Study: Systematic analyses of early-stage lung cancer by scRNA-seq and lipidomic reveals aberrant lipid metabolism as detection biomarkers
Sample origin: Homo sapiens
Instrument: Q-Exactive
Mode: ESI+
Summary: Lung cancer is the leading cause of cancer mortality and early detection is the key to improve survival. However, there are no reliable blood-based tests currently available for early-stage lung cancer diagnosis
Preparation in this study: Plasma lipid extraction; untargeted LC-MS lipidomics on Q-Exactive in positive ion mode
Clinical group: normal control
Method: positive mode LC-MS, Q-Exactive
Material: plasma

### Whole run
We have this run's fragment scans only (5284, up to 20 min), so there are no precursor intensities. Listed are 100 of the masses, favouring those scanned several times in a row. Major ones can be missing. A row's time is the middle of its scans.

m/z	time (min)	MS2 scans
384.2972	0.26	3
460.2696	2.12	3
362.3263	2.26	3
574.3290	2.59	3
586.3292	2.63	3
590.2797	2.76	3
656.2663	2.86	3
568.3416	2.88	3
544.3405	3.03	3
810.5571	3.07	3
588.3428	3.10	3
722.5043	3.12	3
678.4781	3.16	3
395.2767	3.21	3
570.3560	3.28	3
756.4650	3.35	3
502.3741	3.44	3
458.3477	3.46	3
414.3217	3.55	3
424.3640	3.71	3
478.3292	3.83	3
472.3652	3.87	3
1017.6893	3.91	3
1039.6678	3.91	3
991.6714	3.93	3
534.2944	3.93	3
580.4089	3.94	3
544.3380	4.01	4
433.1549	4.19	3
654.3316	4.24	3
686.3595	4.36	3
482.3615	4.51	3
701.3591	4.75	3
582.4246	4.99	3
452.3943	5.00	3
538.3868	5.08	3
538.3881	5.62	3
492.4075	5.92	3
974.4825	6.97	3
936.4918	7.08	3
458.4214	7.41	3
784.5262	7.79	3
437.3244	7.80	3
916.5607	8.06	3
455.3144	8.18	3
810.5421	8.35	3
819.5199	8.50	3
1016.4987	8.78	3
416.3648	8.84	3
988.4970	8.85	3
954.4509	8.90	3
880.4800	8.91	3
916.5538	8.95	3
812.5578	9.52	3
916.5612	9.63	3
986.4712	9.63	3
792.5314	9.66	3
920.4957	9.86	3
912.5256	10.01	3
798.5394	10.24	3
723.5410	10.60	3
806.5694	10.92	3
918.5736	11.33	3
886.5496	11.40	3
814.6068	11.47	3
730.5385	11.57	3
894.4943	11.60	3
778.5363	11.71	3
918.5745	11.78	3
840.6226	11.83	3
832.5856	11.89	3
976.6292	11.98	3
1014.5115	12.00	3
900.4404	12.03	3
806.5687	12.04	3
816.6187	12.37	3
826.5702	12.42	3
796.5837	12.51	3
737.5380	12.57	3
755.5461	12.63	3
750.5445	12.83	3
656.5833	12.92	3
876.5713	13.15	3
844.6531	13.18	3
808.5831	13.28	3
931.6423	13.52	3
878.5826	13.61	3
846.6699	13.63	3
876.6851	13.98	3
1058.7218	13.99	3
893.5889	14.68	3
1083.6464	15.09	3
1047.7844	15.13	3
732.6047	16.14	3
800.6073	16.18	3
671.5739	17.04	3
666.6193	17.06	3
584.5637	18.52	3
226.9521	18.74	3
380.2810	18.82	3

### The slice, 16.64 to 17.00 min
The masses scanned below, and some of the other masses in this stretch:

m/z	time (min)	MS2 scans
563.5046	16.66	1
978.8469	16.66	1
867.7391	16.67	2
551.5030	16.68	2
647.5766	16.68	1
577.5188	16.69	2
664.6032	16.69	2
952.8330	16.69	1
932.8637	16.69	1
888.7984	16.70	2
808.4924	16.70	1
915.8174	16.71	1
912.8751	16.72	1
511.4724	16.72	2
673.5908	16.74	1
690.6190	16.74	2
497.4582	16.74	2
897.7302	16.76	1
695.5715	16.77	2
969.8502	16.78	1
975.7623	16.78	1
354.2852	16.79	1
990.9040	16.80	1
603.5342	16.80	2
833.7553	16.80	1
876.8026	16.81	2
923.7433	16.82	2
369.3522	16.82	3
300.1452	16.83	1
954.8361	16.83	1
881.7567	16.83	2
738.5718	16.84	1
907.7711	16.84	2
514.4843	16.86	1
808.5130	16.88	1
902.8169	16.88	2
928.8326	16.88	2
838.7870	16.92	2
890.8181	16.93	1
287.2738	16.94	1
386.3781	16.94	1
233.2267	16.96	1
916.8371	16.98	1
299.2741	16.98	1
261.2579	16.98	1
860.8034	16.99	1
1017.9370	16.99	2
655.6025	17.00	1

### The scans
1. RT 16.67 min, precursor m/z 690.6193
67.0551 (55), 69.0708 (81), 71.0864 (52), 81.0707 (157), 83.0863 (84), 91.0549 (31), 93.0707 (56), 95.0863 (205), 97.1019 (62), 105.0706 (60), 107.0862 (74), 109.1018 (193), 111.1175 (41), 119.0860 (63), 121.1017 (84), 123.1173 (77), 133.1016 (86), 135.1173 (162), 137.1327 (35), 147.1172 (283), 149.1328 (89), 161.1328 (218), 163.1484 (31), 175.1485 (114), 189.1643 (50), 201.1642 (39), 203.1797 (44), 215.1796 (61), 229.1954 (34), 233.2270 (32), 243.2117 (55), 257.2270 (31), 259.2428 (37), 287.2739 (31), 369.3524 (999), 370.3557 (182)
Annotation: cholesteryl ester; CE 20:4; C47H76O2; [M+NH4]+. Double-bond position and branching are not determined.
Peak formulas, by exact mass:
67.0551 C5H7+
69.0708 C5H9+
71.0864 C5H11+
81.0707 C6H9+
83.0863 C6H11+
93.0707 C7H9+
95.0863 C7H11+
97.1019 C7H13+
105.0706 C8H9+
107.0862 C8H11+
109.1018 C8H13+
111.1175 C8H15+
119.0860 C9H11+
121.1017 C9H13+
123.1173 C9H15+
133.1016 C10H13+
135.1173 C10H15+
147.1172 C11H15+
149.1328 C11H17+
161.1328 C12H17+
175.1485 C13H19+
189.1643 C14H21+
203.1797 C15H23+
215.1796 C16H23+
243.2117 C18H27+
369.3524 C27H45+

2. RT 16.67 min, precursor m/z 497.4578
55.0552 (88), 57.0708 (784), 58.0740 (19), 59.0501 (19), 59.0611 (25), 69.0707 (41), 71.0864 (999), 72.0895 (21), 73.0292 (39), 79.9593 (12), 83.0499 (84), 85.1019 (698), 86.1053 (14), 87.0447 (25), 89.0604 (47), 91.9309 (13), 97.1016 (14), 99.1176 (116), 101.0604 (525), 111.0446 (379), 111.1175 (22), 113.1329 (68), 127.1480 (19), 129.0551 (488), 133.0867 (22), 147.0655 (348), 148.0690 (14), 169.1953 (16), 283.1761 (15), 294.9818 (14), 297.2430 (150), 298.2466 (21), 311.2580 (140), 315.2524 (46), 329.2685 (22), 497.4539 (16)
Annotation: Ion formula C31H61O4+; adduct and structure open.
Peak formulas, by exact mass:
55.0552 C4H7+
57.0708 C4H9+
69.0707 C5H9+
71.0864 C5H11+
83.0499 C5H7O+
85.1019 C6H13+
99.1176 C7H15+
101.0604 C5H9O2+
111.0446 C6H7O2+
113.1329 C8H17+
129.0551 C6H9O3+
147.0655 C6H11O4+
297.2430 C18H33O3+
311.2580 C19H35O3+
497.4539 precursor

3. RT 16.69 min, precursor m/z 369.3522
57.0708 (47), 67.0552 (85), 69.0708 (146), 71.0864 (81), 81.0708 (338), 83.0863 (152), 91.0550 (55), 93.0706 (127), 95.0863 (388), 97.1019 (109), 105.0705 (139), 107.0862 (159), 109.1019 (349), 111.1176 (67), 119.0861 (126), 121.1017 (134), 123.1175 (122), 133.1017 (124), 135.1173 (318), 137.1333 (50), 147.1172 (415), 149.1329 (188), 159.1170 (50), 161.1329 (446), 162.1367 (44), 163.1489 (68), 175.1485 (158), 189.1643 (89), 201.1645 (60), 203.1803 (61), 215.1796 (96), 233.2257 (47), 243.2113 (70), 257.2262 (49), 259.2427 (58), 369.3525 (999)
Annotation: Ion formula C27H45+; adduct and structure open. Possibly formed in the source.
Peak formulas, by exact mass:
57.0708 C4H9+
67.0552 C5H7+
69.0708 C5H9+
71.0864 C5H11+
81.0708 C6H9+
83.0863 C6H11+
91.0550 C7H7+
93.0706 C7H9+
95.0863 C7H11+
97.1019 C7H13+
105.0705 C8H9+
107.0862 C8H11+
109.1019 C8H13+
111.1176 C8H15+
119.0861 C9H11+
121.1017 C9H13+
123.1175 C9H15+
133.1017 C10H13+
135.1173 C10H15+
137.1333 C10H17+
147.1172 C11H15+
149.1329 C11H17+
159.1170 C12H15+
161.1329 C12H17+
163.1489 C12H19+
175.1485 C13H19+
189.1643 C14H21+
201.1645 C15H21+
203.1803 C15H23+
215.1796 C16H23+
243.2113 C18H27+
257.2262 C19H29+
259.2427 C19H31+
369.3525 precursor

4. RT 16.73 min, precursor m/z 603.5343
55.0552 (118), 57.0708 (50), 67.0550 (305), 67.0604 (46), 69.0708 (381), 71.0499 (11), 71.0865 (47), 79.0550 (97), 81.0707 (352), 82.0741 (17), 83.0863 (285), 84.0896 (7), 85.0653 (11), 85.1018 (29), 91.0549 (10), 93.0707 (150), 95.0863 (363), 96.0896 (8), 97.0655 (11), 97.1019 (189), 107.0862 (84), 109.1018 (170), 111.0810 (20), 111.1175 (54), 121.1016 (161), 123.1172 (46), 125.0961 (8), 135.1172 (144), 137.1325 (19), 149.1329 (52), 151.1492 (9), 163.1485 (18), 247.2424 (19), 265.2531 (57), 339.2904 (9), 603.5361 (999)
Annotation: C39H71O4+; most likely C39H72O5 as [M+H-H2O]+. No structure assigned. Likely class: Glycerolipids.
Peak formulas, by exact mass:
55.0552 C4H7+
57.0708 C4H9+
67.0550 C5H7+
69.0708 C5H9+
71.0865 C5H11+
79.0550 C6H7+
81.0707 C6H9+
83.0863 C6H11+
85.1018 C6H13+
93.0707 C7H9+
95.0863 C7H11+
97.1019 C7H13+
107.0862 C8H11+
109.1018 C8H13+
111.0810 C7H11O+
111.1175 C8H15+
121.1016 C9H13+
123.1172 C9H15+
135.1172 C10H15+
137.1325 C10H17+
149.1329 C11H17+
163.1485 C12H19+
247.2424 C18H31+
265.2531 C18H33O+
603.5361 precursor

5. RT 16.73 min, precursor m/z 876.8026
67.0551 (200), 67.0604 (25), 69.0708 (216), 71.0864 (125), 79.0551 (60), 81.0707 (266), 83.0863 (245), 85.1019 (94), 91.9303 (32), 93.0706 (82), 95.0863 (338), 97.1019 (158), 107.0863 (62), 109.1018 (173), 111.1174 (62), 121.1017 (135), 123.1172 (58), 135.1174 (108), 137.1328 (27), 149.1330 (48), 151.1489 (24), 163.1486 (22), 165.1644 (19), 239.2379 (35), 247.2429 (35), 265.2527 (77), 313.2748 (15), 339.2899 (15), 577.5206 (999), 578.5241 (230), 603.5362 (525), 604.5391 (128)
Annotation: triacylglycerol; TG 52:2; C55H102O6; [M+NH4]+. Sum composition; the individual chains are not resolved.
Peak formulas, by exact mass:
67.0551 C5H7+
69.0708 C5H9+
71.0864 C5H11+
79.0551 C6H7+
81.0707 C6H9+
83.0863 C6H11+
85.1019 C6H13+
93.0706 C7H9+
95.0863 C7H11+
97.1019 C7H13+
107.0863 C8H11+
109.1018 C8H13+
111.1174 C8H15+
121.1017 C9H13+
123.1172 C9H15+
135.1174 C10H15+
149.1330 C11H17+
265.2527 C18H33O+
577.5206 C37H69O4+
603.5362 C39H71O4+

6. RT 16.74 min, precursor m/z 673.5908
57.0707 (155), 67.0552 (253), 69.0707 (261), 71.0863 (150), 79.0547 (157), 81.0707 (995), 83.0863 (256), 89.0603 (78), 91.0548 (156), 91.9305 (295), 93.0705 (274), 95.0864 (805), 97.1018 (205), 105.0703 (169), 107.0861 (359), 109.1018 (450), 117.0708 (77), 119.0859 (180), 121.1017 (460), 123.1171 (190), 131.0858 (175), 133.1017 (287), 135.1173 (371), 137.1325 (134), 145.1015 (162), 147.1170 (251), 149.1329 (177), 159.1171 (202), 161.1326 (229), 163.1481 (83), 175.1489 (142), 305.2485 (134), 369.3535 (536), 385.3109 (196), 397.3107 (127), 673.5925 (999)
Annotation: Elutes with scan 1, and the two masses fit one molecule, C47H76O2, as [M+NH4]+ there and [M+H]+ here. Probably CE 20:4, C47H76O2, as [M+H]+.
Peak formulas, by exact mass:
57.0707 C4H9+
67.0552 C5H7+
69.0707 C5H9+
71.0863 C5H11+
79.0547 C6H7+
81.0707 C6H9+
83.0863 C6H11+
91.0548 C7H7+
93.0705 C7H9+
95.0864 C7H11+
97.1018 C7H13+
105.0703 C8H9+
107.0861 C8H11+
109.1018 C8H13+
117.0708 C9H9+
119.0859 C9H11+
121.1017 C9H13+
123.1171 C9H15+
131.0858 C10H11+
133.1017 C10H13+
135.1173 C10H15+
137.1325 C10H17+
145.1015 C11H13+
147.1170 C11H15+
149.1329 C11H17+
159.1171 C12H15+
161.1326 C12H17+
163.1481 C12H19+
175.1489 C13H19+
305.2485 C20H33O2+
369.3535 C27H45+
385.3109 C26H41O2+
397.3107 C27H41O2+
673.5925 precursor

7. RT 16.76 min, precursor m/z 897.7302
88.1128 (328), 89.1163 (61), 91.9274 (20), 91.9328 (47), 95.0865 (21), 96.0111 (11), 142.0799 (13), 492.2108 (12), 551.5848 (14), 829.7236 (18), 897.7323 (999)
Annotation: Comes out with scan 5, and together they fit one molecule, C55H102O6, as [M+NH4]+ there and [M+K]+ here. The ion is then C55H102KO6+.

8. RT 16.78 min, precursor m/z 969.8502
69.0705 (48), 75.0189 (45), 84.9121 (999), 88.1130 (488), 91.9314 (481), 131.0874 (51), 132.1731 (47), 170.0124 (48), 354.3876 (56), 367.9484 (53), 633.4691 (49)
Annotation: Low-mass fragments fit 131.0874 C10H11+, 88.1130 C5H14N+.

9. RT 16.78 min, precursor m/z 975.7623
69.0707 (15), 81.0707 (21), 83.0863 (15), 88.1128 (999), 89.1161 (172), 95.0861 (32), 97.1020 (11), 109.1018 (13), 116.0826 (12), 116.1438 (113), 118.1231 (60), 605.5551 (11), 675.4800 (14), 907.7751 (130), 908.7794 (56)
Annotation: Low-mass fragments fit 118.1231 C6H16NO+, 116.1438 C7H18N+, 88.1128 C5H14N+.

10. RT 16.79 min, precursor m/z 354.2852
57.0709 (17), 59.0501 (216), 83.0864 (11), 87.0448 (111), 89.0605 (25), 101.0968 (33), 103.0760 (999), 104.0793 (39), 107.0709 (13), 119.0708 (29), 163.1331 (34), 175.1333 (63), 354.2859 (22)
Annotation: C17H40NO6+; most likely C17H36O6 as [M+NH4]+. No structure assigned. Likely class: Organooxygen compounds.
Candidates for C17H36O6 [M+NH4]+, with the chance of each:
CCCCOCCOCCOCOCCOCCOCCCC (42%)
other (58%)
Peak formulas, by exact mass:
59.0501 C3H7O+
87.0448 C4H7O2+
103.0760 C5H11O2+
175.1333 C9H19O3+
354.2859 precursor

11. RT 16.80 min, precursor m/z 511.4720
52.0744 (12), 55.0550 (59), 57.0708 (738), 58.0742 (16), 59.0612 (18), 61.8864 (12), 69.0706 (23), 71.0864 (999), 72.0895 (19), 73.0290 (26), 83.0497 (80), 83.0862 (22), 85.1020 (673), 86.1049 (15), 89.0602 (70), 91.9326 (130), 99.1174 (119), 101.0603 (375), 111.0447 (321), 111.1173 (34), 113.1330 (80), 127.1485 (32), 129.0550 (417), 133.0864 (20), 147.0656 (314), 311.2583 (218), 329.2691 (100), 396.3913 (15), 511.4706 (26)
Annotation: Ion formula C32H63O4+; adduct and structure open. Likely class: Fatty Acyls.
Peak formulas, by exact mass:
55.0550 C4H7+
57.0708 C4H9+
71.0864 C5H11+
83.0497 C5H7O+
85.1020 C6H13+
99.1174 C7H15+
101.0603 C5H9O2+
111.0447 C6H7O2+
113.1330 C8H17+
129.0550 C6H9O3+
147.0656 C6H11O4+
311.2583 C19H35O3+
329.2691 C19H37O4+
511.4706 precursor

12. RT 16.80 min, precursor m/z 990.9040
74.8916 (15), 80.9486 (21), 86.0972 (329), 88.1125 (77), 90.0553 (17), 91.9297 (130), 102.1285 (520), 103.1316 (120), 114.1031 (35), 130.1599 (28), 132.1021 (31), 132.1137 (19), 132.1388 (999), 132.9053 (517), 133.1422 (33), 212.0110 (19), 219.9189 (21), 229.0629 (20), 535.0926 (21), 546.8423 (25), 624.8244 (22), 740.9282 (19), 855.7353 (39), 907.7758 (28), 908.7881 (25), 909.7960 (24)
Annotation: Low-mass fragments fit 132.1388 C7H18NO+, 102.1285 C6H16N+, 88.1125 C5H14N+, 86.0972 C5H12N+.

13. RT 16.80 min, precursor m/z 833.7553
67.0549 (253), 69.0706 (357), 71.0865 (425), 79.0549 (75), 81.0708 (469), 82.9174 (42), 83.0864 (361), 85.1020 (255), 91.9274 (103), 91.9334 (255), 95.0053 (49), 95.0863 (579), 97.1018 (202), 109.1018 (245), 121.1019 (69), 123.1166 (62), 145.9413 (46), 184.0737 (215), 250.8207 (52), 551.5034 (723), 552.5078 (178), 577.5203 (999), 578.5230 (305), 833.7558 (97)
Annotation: Low-mass fragments fit 121.1019 C9H13+, 109.1018 C8H13+, 97.1018 C7H13+, 95.0863 C7H11+, 85.1020 C6H13+, 83.0864 C6H11+, 81.0708 C6H9+, 79.0549 C6H7+, 71.0865 C5H11+, 69.0706 C5H9+, 67.0549 C5H7+. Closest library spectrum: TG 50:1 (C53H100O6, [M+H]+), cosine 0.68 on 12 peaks; too weak to name it.

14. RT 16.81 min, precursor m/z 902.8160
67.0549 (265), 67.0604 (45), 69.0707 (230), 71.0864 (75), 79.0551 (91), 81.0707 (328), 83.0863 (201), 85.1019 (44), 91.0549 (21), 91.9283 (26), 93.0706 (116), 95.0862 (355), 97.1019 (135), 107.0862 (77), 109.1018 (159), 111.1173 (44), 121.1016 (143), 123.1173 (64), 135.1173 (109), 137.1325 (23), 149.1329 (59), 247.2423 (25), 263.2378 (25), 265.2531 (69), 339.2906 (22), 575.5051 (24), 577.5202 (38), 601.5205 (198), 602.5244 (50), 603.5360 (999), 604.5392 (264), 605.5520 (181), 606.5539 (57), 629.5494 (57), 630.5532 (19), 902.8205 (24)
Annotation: [M+NH4]+ of TG 54:3, C57H104O6 (rule-based lipid annotation).
Peak formulas, by exact mass:
67.0549 C5H7+
69.0707 C5H9+
71.0864 C5H11+
79.0551 C6H7+
81.0707 C6H9+
83.0863 C6H11+
85.1019 C6H13+
93.0706 C7H9+
95.0862 C7H11+
97.1019 C7H13+
107.0862 C8H11+
109.1018 C8H13+
111.1173 C8H15+
121.1016 C9H13+
123.1173 C9H15+
135.1173 C10H15+
149.1329 C11H17+
265.2531 C18H33O+
601.5205 C39H69O4+
603.5360 C39H71O4+
605.5520 C39H73O4+
629.5494 C41H73O4+
902.8205 precursor

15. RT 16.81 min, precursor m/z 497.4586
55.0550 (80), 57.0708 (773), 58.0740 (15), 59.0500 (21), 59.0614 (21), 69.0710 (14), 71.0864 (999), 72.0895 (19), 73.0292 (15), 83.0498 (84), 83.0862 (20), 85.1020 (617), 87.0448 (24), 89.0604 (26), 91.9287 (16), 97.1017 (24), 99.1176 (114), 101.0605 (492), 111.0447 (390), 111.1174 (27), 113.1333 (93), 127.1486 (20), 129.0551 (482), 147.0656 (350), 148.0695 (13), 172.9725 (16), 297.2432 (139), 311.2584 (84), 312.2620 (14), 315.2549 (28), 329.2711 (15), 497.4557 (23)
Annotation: Ion formula C31H61O4+; adduct and structure open.
Peak formulas, by exact mass:
55.0550 C4H7+
57.0708 C4H9+
71.0864 C5H11+
83.0498 C5H7O+
85.1020 C6H13+
99.1176 C7H15+
101.0605 C5H9O2+
111.0447 C6H7O2+
113.1333 C8H17+
129.0551 C6H9O3+
147.0656 C6H11O4+
297.2432 C18H33O3+
311.2584 C19H35O3+
497.4557 precursor

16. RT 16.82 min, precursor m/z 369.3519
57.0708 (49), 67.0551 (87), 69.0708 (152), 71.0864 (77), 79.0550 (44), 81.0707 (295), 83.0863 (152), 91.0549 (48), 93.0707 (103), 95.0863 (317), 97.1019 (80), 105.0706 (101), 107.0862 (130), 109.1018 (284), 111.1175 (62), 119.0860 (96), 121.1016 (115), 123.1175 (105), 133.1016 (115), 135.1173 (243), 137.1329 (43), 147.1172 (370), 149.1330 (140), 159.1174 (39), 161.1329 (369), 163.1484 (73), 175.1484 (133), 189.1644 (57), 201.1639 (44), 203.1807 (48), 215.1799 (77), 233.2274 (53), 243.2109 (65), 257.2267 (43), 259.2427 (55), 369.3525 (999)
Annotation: Ion formula C27H45+; adduct and structure open. Possibly formed in the source.
Peak formulas, by exact mass:
57.0708 C4H9+
67.0551 C5H7+
69.0708 C5H9+
71.0864 C5H11+
79.0550 C6H7+
81.0707 C6H9+
83.0863 C6H11+
91.0549 C7H7+
93.0707 C7H9+
95.0863 C7H11+
97.1019 C7H13+
105.0706 C8H9+
107.0862 C8H11+
109.1018 C8H13+
111.1175 C8H15+
119.0860 C9H11+
121.1016 C9H13+
123.1175 C9H15+
133.1016 C10H13+
135.1173 C10H15+
137.1329 C10H17+
147.1172 C11H15+
149.1330 C11H17+
159.1174 C12H15+
161.1329 C12H17+
163.1484 C12H19+
175.1484 C13H19+
189.1644 C14H21+
201.1639 C15H21+
203.1807 C15H23+
215.1799 C16H23+
233.2274 C17H29+
243.2109 C18H27+
257.2267 C19H29+
259.2427 C19H31+
369.3525 precursor

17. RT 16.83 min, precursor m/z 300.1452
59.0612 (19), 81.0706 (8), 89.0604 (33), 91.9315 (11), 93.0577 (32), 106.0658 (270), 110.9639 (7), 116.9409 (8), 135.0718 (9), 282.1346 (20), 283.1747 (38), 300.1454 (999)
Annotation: Formula candidates: C14H22NO6+, score 0.63; C15H18N5O2+, score 0.36. If right, neutral C14H21NO6, [M+H]+. Under C14H22NO6+: peaks explained: 282.1346 C14H20NO5+, 106.0658 C7H8N+, 89.0604 C4H9O2+.

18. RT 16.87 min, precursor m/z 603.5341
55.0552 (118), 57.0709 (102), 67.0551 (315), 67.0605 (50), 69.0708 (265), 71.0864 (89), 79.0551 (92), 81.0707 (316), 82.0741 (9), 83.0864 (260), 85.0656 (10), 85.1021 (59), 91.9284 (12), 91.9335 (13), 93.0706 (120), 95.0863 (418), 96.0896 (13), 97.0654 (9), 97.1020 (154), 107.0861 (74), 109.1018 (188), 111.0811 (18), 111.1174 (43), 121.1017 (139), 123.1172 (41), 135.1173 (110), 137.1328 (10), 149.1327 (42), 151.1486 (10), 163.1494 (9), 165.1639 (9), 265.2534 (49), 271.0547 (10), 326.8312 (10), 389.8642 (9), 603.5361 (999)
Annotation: C39H71O4+; most likely C39H72O5 as [M+H-H2O]+. No structure assigned.
Peak formulas, by exact mass:
55.0552 C4H7+
57.0709 C4H9+
67.0551 C5H7+
69.0708 C5H9+
71.0864 C5H11+
79.0551 C6H7+
81.0707 C6H9+
83.0864 C6H11+
85.1021 C6H13+
93.0706 C7H9+
95.0863 C7H11+
97.1020 C7H13+
107.0861 C8H11+
109.1018 C8H13+
111.0811 C7H11O+
111.1174 C8H15+
121.1017 C9H13+
123.1172 C9H15+
135.1173 C10H15+
149.1327 C11H17+
265.2534 C18H33O+
603.5361 precursor

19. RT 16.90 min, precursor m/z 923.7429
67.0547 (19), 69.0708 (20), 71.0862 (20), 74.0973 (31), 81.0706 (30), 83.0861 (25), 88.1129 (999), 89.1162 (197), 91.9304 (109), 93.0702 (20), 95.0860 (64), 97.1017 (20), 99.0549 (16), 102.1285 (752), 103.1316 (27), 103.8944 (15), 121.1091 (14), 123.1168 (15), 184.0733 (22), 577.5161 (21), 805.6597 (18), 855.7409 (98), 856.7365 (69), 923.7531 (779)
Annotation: Appears at about the same time as scan 14, and together they fit one molecule, C57H104O6, as [M+NH4]+ there and [M+K]+ here. That would make the ion C57H104KO6+.

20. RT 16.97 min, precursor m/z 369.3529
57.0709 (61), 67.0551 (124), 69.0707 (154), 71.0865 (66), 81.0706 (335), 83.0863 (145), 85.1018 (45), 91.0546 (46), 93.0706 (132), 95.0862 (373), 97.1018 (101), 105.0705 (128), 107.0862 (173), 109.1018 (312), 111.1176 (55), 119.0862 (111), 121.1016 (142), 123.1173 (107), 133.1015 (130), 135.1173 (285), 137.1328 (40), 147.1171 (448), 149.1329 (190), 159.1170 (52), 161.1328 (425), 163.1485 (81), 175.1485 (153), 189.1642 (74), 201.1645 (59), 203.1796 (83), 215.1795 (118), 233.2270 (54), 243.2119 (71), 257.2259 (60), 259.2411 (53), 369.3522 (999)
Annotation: Ion formula C27H45+; adduct and structure open. Likely class: Steroids and steroid derivatives. Possibly formed in the source.
Peak formulas, by exact mass:
57.0709 C4H9+
67.0551 C5H7+
69.0707 C5H9+
71.0865 C5H11+
81.0706 C6H9+
83.0863 C6H11+
85.1018 C6H13+
91.0546 C7H7+
93.0706 C7H9+
95.0862 C7H11+
97.1018 C7H13+
105.0705 C8H9+
107.0862 C8H11+
109.1018 C8H13+
111.1176 C8H15+
119.0862 C9H11+
121.1016 C9H13+
123.1173 C9H15+
133.1015 C10H13+
135.1173 C10H15+
137.1328 C10H17+
147.1171 C11H15+
149.1329 C11H17+
159.1170 C12H15+
161.1328 C12H17+
163.1485 C12H19+
175.1485 C13H19+
189.1642 C14H21+
201.1645 C15H21+
203.1796 C15H23+
215.1795 C16H23+
233.2270 C17H29+
243.2119 C18H27+
369.3522 precursor

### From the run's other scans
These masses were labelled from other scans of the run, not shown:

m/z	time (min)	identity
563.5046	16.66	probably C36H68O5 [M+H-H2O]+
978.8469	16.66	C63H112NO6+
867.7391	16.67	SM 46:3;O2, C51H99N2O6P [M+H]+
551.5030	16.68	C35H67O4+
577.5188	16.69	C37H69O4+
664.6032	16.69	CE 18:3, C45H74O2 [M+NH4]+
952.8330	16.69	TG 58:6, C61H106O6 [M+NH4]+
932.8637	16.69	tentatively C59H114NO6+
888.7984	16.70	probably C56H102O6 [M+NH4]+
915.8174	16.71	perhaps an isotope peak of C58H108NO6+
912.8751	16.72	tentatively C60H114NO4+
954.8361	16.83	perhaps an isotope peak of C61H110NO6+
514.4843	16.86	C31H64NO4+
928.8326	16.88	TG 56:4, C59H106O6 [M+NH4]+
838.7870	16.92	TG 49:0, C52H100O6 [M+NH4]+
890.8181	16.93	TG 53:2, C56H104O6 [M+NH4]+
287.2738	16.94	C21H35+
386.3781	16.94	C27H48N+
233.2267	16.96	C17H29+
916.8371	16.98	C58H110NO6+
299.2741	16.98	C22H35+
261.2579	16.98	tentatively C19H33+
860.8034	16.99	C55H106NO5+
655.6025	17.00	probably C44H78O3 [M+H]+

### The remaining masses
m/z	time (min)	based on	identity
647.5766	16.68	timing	probably [M+H]+ of the molecule that gives 664.6032 (CE 18:3)
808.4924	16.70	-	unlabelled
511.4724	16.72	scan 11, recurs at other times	C32H63O4+ (perhaps background, or a peak's tail)
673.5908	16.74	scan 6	likely CE 20:4, C47H76O2 [M+H]+
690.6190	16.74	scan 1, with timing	probably [M+NH4]+ of the molecule that gives 673.5908 (likely CE 20:4)
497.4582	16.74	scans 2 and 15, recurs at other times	C31H61O4+ (perhaps background, or a peak's tail)
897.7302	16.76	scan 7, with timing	probably [M+K]+ of the molecule that gives 876.8026 (TG 52:2)
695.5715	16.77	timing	probably [M+Na]+ of the molecule that gives 673.5908 (likely CE 20:4)
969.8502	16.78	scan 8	unlabelled
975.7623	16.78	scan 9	unlabelled
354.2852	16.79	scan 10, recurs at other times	probably C17H36O6 [M+NH4]+ (perhaps background, or a peak's tail)
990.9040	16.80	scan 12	unlabelled
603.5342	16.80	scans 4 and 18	probably C39H72O5 [M+H-H2O]+
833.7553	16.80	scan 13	unlabelled
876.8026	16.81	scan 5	TG 52:2, C55H102O6 [M+NH4]+
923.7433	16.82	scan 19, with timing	probably [M+K]+ of the molecule that gives 902.8169 (TG 54:3)
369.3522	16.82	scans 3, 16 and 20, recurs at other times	C27H45+ (perhaps background, or a peak's tail)
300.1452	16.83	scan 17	unlabelled
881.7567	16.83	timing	probably [M+Na]+ of the molecule that gives 876.8026 (TG 52:2)
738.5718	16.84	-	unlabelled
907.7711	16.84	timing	probably [M+Na]+ of the molecule that gives 902.8169 (TG 54:3)
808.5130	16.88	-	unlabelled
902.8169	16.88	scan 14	TG 54:3, C57H104O6 [M+NH4]+
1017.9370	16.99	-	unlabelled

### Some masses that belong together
- At 16.69 min, 2 masses probably come from one molecule, CE 18:3 (C45H74O2): 664.6032 [M+NH4]+ and 647.5766 [M+H]+.
- At 16.74 min, 3 masses probably come from one molecule, likely CE 20:4 (C47H76O2): 673.5908 [M+H]+, 695.5715 [M+Na]+ and 690.6190 [M+NH4]+.
- At 16.81 min, 3 masses probably come from one molecule, TG 52:2 (C55H102O6): 876.8026 [M+NH4]+, 881.7567 [M+Na]+ and 897.7302 [M+K]+.
- At 16.88 min, 3 masses probably come from one molecule, TG 54:3 (C57H104O6): 902.8169 [M+NH4]+, 907.7711 [M+Na]+ and 923.7433 [M+K]+.